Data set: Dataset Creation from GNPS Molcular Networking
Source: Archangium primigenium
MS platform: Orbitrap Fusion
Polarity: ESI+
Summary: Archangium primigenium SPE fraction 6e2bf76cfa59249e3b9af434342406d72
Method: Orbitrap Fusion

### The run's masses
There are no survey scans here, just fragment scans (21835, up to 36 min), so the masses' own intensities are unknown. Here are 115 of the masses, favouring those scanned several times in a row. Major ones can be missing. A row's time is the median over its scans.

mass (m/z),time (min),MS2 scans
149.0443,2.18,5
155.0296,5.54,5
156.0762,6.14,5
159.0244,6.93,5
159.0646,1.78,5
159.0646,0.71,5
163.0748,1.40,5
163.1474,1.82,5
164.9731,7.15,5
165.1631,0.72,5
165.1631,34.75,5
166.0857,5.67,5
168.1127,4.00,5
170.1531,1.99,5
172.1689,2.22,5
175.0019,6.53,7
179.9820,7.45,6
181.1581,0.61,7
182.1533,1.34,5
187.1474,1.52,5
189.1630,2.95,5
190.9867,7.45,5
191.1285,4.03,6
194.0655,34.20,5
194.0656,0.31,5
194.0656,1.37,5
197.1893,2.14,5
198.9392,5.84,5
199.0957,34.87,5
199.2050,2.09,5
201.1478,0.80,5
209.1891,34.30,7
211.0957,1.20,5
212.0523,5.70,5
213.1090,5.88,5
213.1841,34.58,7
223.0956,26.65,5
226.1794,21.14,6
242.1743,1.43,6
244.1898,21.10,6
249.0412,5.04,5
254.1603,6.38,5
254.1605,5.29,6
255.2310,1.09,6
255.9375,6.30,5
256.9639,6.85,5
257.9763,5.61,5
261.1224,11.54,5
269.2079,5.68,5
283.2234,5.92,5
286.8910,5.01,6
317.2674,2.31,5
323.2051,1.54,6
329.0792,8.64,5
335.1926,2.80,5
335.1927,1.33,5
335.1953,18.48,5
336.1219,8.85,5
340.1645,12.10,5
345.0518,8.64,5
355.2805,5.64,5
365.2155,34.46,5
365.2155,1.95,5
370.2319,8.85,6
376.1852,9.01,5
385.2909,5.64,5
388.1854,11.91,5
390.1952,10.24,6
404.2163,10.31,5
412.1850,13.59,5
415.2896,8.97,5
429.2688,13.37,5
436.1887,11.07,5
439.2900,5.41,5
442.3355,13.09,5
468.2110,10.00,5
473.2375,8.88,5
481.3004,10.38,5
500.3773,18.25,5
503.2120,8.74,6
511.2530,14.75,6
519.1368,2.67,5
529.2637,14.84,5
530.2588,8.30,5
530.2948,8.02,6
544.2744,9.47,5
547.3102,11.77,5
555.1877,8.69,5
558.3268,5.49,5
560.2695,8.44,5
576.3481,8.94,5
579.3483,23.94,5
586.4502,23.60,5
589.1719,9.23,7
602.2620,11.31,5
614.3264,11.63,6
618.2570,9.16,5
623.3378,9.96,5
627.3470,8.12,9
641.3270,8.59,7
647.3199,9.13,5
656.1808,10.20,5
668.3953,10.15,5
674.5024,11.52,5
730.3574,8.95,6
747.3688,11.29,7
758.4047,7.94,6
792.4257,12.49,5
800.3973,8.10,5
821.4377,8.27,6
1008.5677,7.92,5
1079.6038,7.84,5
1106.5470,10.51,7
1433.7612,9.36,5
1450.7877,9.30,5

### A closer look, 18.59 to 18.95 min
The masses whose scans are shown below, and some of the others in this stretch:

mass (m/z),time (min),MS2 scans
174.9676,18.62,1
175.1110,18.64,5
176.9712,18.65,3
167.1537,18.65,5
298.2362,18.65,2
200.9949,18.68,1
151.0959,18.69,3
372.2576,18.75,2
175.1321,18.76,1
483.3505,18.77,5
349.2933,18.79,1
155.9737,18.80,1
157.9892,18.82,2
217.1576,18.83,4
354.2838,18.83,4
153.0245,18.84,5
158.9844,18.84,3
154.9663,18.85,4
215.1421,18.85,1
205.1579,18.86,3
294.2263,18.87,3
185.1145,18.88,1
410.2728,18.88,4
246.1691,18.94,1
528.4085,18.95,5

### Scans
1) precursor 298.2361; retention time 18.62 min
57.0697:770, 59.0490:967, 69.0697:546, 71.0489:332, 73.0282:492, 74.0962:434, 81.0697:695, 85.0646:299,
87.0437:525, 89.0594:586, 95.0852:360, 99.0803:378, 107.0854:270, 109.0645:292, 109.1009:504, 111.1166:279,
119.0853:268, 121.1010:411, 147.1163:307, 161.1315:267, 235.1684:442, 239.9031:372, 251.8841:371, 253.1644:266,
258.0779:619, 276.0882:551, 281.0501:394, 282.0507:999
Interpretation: Ion formula C17H32NO3+; adduct and structure open. (p = 0.97).
Annotated peaks: 57.0697 C4H9+; 59.0490 C3H7O+; 69.0697 C5H9+; 71.0489 C4H7O+; 73.0282 C3H5O2+; 81.0697 C6H9+; 85.0646 C5H9O+; 87.0437 C4H7O2+; 95.0852 C7H11+; 99.0803 C6H11O+; 107.0854 C8H11+; 109.0645 C7H9O+; 109.1009 C8H13+; 111.1166 C8H15+; 119.0853 C9H11+; 121.1010 C9H13+; 147.1163 C11H15+; 161.1315 C12H17+; 235.1684 C15H23O2+

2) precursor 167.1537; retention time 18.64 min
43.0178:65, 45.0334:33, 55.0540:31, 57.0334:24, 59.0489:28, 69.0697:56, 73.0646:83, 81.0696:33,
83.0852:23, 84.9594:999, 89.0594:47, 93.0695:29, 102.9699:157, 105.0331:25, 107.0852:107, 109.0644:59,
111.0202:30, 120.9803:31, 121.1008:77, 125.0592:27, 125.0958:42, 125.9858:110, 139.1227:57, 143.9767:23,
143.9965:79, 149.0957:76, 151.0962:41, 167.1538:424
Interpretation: Ion formula probably C10H19N2+. The call may need more than this one scan. Much of the strong signal is not assigned to this ion.

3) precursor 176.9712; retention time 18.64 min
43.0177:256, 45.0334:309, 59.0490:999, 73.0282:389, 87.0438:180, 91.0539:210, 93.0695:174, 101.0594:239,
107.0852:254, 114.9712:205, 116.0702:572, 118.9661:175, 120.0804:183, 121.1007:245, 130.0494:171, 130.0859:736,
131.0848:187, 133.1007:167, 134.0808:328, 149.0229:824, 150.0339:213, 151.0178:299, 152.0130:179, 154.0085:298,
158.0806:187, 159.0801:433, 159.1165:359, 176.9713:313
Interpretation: No formula scored well. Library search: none.

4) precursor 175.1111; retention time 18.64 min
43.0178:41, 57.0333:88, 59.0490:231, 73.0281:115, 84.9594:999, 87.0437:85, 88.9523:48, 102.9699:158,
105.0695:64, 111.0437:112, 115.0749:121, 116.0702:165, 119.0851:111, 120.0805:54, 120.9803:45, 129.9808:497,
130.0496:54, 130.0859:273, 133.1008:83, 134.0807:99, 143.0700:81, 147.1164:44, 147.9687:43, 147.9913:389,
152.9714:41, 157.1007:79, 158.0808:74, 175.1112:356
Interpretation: Ion formula probably C12H15O+. Possibly formed in the source. Much of the strong signal is not assigned to this ion.

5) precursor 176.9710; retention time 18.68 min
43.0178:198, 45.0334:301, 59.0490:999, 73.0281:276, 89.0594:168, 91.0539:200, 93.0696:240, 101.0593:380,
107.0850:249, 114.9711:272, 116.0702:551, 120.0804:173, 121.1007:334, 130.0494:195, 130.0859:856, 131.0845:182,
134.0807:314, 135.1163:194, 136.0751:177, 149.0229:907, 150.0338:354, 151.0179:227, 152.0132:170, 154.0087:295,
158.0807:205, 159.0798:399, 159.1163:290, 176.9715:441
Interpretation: No formula scored well. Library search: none.

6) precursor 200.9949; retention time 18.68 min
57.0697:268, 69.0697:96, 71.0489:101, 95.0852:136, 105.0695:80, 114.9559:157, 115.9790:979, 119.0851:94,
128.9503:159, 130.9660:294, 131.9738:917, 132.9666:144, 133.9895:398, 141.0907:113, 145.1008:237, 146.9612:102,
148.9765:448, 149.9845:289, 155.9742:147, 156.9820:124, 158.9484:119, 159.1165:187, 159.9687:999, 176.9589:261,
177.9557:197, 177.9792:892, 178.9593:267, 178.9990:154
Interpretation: Reads as inorganic or metal-containing ion. (p = 0.65)

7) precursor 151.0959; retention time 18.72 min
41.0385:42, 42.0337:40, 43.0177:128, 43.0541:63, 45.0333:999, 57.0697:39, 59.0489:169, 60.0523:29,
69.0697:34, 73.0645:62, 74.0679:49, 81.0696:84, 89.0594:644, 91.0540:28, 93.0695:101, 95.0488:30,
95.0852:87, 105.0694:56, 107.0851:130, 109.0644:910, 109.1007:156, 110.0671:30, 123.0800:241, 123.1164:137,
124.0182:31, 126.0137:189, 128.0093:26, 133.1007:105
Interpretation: Likely formula C6H14O4 ([M+H]+, ion C6H15O4+).

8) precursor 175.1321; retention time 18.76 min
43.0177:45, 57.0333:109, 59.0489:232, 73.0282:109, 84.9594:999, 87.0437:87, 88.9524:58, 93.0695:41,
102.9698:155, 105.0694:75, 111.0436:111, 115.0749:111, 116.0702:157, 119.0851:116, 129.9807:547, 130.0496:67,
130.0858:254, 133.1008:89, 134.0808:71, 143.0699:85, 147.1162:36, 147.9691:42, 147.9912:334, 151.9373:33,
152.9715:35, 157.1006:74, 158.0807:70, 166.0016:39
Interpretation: Ion formula probably C9H19O3+. Possibly formed in the source. Much of the strong signal is not assigned to this ion.

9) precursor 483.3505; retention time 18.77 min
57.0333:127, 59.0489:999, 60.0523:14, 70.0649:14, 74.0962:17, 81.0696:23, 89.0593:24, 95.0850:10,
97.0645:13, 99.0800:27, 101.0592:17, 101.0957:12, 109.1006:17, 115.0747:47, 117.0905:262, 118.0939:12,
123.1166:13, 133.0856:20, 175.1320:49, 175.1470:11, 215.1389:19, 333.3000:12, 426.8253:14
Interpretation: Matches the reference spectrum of PPG (8). Formula C24H50O9, ion [M+H]+, structure CC(O)COC(C)COC(C)COC(C)COC(C)COC(C)COC(C)COC(C)CO.
Annotated peaks: 57.0333 C3H5O+; 59.0489 C3H7O+; 99.0800 C6H11O+; 101.0957 C6H13O+; 115.0747 C6H11O2+; 117.0905 C6H13O2+; 175.1320 C9H19O3+

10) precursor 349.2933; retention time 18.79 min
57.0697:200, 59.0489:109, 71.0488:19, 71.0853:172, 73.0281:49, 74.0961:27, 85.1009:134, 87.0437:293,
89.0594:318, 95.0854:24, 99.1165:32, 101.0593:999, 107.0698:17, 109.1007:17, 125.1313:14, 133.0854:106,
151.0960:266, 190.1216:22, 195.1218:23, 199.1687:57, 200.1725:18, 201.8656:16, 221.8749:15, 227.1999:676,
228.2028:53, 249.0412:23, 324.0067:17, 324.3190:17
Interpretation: Tentatively 2-[2-[2-(2-undecoxyethoxy)ethoxy]ethoxy]ethanol, CCCCCCCCCCCOCCOCCOCCOCCO or a related isomer (C19H40O5, [M+H]+). (p = 0.51). Likely class: Organooxygen compounds.
Ranked candidates for C19H40O5 [M+H]+: 0.40 2-[2-[2-(2-undecoxyethoxy)ethoxy]ethoxy]ethanol, CCCCCCCCCCCOCCOCCOCCOCCO; 0.04 2-[2-[2-[2-(3-methyldecoxy)ethoxy]ethoxy]ethoxy]ethanol, CCCCCCCC(C)CCOCCOCCOCCOCCO; 0.04 2-[2-[2-[2-(2-methyldecoxy)ethoxy]ethoxy]ethoxy]ethanol, CCCCCCCCC(C)COCCOCCOCCOCCO; 0.52 something else
Annotated peaks: 57.0697 C4H9+; 59.0489 C3H7O+; 71.0853 C5H11+; 73.0281 C3H5O2+; 85.1009 C6H13+; 87.0437 C4H7O2+; 101.0593 C5H9O2+; 151.0960 C6H15O4+

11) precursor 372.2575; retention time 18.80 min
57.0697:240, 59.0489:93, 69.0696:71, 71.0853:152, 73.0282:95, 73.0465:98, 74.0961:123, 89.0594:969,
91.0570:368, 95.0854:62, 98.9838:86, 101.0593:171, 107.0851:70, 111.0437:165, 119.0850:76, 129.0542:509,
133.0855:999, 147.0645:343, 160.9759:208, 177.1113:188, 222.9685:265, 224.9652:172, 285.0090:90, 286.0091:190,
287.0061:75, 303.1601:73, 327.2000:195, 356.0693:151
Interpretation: Likely formula C16H34O8 ([M+NH4]+, ion C16H38NO8+). This scan alone may not settle the call. (p = 0.90).
Ranked candidates for C16H34O8 [M+NH4]+: 0.15 CCOCCOCCOCCOCCOCCOCCOCCO; 0.07 CC(C)(C)OOCCOCCOCCOCCOCCOCCO (in silico); 0.78 something else
Annotated peaks: 57.0697 C4H9+; 59.0489 C3H7O+; 69.0696 C5H9+; 71.0853 C5H11+; 73.0282 C3H5O2+; 89.0594 C4H9O2+; 95.0854 C7H11+; 101.0593 C5H9O2+; 107.0851 C8H11+; 111.0437 C6H7O2+; 119.0850 C9H11+; 129.0542 C6H9O3+; 133.0855 C6H13O3+; 147.0645 C6H11O4+; 177.1113 C8H17O4+; 327.2000 C14H31O8+

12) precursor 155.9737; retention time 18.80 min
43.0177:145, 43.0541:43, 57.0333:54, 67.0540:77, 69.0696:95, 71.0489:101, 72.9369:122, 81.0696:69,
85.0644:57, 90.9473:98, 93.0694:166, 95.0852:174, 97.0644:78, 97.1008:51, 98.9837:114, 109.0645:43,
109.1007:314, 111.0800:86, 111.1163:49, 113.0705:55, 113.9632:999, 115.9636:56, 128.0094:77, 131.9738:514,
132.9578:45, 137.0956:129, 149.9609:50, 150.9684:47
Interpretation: Likely iron adduct ion: FeC4H6NO2+. (p = 0.97)

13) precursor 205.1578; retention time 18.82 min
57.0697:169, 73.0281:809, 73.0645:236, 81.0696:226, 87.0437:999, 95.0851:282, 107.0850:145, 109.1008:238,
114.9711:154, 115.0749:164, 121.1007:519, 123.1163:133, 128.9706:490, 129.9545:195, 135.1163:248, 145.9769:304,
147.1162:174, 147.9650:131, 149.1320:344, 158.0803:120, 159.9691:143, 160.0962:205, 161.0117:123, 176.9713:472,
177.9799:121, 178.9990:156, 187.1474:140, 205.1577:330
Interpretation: Ion formula C14H21O+; adduct and structure open. Much of the strong signal is not assigned to this ion.

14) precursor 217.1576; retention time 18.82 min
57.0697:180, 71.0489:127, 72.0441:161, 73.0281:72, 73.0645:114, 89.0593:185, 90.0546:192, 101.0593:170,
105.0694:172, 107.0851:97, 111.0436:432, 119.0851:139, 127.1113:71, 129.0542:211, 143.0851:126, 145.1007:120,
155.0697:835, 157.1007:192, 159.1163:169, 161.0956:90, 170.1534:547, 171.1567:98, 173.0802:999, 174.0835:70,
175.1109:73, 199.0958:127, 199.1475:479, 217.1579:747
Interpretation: Ion formula probably C15H21O+. Much of the strong signal is not assigned to this ion.

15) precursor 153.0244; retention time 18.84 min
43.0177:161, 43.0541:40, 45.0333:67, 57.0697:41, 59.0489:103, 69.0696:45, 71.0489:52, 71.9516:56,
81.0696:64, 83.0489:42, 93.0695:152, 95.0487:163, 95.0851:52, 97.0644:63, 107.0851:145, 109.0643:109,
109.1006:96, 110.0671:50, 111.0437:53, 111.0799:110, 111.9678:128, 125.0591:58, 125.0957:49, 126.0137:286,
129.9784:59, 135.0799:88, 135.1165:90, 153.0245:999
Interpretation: Precursor loses HCN to 126.0137. No formula scored well. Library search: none.

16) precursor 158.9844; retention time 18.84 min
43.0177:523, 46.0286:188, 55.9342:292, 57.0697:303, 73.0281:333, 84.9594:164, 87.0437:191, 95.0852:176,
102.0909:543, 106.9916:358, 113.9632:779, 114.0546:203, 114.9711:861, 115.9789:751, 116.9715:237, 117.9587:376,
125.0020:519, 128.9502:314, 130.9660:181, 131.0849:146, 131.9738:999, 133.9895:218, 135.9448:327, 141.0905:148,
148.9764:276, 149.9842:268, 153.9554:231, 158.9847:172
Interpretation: Likely iron adduct ion: FeC3H7N2O2+. (p = 0.97)

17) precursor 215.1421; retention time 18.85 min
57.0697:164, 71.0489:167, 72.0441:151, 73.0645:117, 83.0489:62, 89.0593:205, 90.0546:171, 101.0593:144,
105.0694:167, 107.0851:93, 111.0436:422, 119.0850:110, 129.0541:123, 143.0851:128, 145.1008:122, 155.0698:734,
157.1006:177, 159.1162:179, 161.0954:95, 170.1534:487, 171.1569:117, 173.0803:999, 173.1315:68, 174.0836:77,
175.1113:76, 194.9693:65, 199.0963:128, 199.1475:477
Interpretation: Ion formula probably C15H19O+. The call may need more than this one scan. Much of the strong signal is not assigned to this ion.

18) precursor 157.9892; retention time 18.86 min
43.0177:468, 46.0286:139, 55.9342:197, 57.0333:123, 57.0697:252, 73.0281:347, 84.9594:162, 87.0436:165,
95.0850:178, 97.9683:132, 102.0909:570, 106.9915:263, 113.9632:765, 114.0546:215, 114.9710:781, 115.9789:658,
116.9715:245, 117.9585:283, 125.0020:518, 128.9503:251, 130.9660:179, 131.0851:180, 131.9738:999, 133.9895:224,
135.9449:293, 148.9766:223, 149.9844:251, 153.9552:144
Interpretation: Likely iron adduct ion: FeC4H8NO2+. (p = 0.97)

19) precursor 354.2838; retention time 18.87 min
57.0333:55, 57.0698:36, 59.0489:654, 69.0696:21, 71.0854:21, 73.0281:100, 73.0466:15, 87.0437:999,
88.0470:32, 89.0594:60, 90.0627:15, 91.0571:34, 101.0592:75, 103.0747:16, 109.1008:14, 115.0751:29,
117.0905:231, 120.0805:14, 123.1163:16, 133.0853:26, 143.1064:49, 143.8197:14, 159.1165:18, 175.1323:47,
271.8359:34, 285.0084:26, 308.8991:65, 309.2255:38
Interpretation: Likely formula C17H36O6 ([M+NH4]+, ion C17H40NO6+). (p = 0.83). Likely class: Organooxygen compounds.
Ranked candidates for C17H36O6 [M+NH4]+: 0.10 CCOCC(C)OCC(C)OCC(C)OCC(C)OCC(C)O; 0.04 CCOC(C)COC(C)COC(C)COC(C)COC(C)CO; 0.86 something else
Annotated peaks: 57.0333 C3H5O+; 59.0489 C3H7O+; 73.0281 C3H5O2+; 87.0437 C4H7O2+; 89.0594 C4H9O2+; 101.0592 C5H9O2+; 117.0905 C6H13O2+; 143.1064 C8H15O2+; 175.1323 C9H19O3+

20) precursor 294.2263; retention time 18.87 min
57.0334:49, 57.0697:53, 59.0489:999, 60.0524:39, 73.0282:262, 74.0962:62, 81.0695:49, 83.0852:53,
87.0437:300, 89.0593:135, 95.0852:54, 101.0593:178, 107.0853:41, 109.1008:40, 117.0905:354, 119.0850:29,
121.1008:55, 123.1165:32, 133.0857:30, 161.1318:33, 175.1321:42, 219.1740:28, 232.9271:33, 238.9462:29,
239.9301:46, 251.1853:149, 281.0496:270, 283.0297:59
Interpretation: Likely formula C14H28O5 ([M+NH4]+, ion C14H32NO5+). (p = 0.86).
Annotated peaks: 57.0334 C3H5O+; 57.0697 C4H9+; 59.0489 C3H7O+; 73.0282 C3H5O2+; 81.0695 C6H9+; 83.0852 C6H11+; 87.0437 C4H7O2+; 89.0593 C4H9O2+; 95.0852 C7H11+; 101.0593 C5H9O2+; 107.0853 C8H11+; 117.0905 C6H13O2+; 121.1008 C9H13+; 175.1321 C9H19O3+; 251.1853 C12H27O5+

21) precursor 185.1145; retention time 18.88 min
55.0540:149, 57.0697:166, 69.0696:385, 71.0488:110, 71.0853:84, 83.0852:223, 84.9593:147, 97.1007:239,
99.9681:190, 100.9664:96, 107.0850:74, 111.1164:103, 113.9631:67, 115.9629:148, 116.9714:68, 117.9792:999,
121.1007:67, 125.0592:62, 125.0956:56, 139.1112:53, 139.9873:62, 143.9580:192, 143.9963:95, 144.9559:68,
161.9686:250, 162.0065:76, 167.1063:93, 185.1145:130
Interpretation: Fragments with one fitting formula: 125.0592 C7H9O2+, 71.0853 C5H11+, 57.0697 C4H9+. No formula scored well. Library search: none.

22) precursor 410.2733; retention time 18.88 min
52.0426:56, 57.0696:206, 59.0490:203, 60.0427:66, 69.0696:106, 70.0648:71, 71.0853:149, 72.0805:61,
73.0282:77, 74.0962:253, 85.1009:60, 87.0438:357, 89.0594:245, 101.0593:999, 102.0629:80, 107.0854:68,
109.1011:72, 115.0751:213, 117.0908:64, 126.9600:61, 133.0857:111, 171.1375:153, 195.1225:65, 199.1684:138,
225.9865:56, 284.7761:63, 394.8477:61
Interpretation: Formula candidates: C19H40NO8+, score 0.83. If C19H40NO8+: fragment formulas: 199.1684 C12H23O2+, 195.1225 C8H19O5+, 171.1375 C10H19O2+, 133.0857 C6H13O3+, 117.0908 C6H13O2+, 115.0751 C6H11O2+, 109.1011 C8H13+, 107.0854 C8H11+, 101.0593 C5H9O2+, 89.0594 C4H9O2+, 87.0438 C4H7O2+, 85.1009 C6H13+, 73.0282 C3H5O2+, 71.0853 C5H11+, 69.0696 C5H9+, 59.0490 C3H7O+, 57.0696 C4H9+. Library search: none.

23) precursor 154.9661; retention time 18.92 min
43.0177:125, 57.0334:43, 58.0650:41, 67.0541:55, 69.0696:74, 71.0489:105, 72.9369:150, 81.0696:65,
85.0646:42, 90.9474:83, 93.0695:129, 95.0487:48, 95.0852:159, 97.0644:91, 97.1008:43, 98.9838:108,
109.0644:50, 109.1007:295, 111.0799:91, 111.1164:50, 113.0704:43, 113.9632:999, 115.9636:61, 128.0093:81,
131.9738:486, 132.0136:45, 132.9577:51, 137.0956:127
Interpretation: Likely iron adduct ion: FeC4H5NO2+. (p = 0.97)

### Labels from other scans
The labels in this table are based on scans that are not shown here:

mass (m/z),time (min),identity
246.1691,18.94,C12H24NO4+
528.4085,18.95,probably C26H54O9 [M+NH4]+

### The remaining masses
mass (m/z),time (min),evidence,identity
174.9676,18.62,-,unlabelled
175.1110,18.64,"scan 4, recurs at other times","tentatively C12H15O+ (the spectrum may be mixed) (perhaps background, or a peak's tail)"
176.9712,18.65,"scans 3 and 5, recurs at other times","unlabelled (perhaps background, or a peak's tail)"
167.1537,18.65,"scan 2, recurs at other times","tentatively C10H19N2+ (the spectrum may be mixed) (perhaps background, or a peak's tail)"
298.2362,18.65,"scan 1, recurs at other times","C17H32NO3+ (perhaps background, or a peak's tail)"
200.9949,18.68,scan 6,probably an inorganic or metal-containing ion
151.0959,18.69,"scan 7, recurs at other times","probably C6H14O4 [M+H]+ (perhaps background, or a peak's tail)"
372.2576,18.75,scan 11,probably C16H34O8 [M+NH4]+
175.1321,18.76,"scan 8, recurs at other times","tentatively C9H19O3+ (the spectrum may be mixed) (perhaps background, or a peak's tail)"
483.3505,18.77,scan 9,"putatively PPG (8), C24H50O9 [M+H]+, usually a lab contaminant"
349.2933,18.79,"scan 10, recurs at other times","tentatively 2-[2-[2-(2-undecoxyethoxy)ethoxy]ethoxy]ethanol or an isomer, C19H40O5 [M+H]+, usually a lab contaminant (perhaps background, or a peak's tail)"
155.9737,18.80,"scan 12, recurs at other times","probably an iron adduct ion (perhaps background, or a peak's tail)"
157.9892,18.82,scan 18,probably an iron adduct ion
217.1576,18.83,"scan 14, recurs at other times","tentatively C15H21O+ (the spectrum may be mixed) (perhaps background, or a peak's tail)"
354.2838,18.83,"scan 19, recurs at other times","probably C17H36O6 [M+NH4]+ (perhaps background, or a peak's tail)"
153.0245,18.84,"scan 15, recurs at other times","unlabelled (perhaps background, or a peak's tail)"
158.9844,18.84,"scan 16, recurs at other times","probably an iron adduct ion (perhaps background, or a peak's tail)"
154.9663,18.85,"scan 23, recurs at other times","probably an iron adduct ion (perhaps background, or a peak's tail)"
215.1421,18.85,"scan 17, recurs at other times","tentatively C15H19O+ (the spectrum may be mixed) (perhaps background, or a peak's tail)"
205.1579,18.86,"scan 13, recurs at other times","probably C14H21O+ (the spectrum may be mixed) (perhaps background, or a peak's tail)"
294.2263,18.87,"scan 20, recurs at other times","probably C14H28O5 [M+NH4]+ (perhaps background, or a peak's tail)"
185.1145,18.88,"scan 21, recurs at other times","unlabelled (perhaps background, or a peak's tail)"
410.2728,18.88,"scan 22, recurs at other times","unlabelled (perhaps background, or a peak's tail)"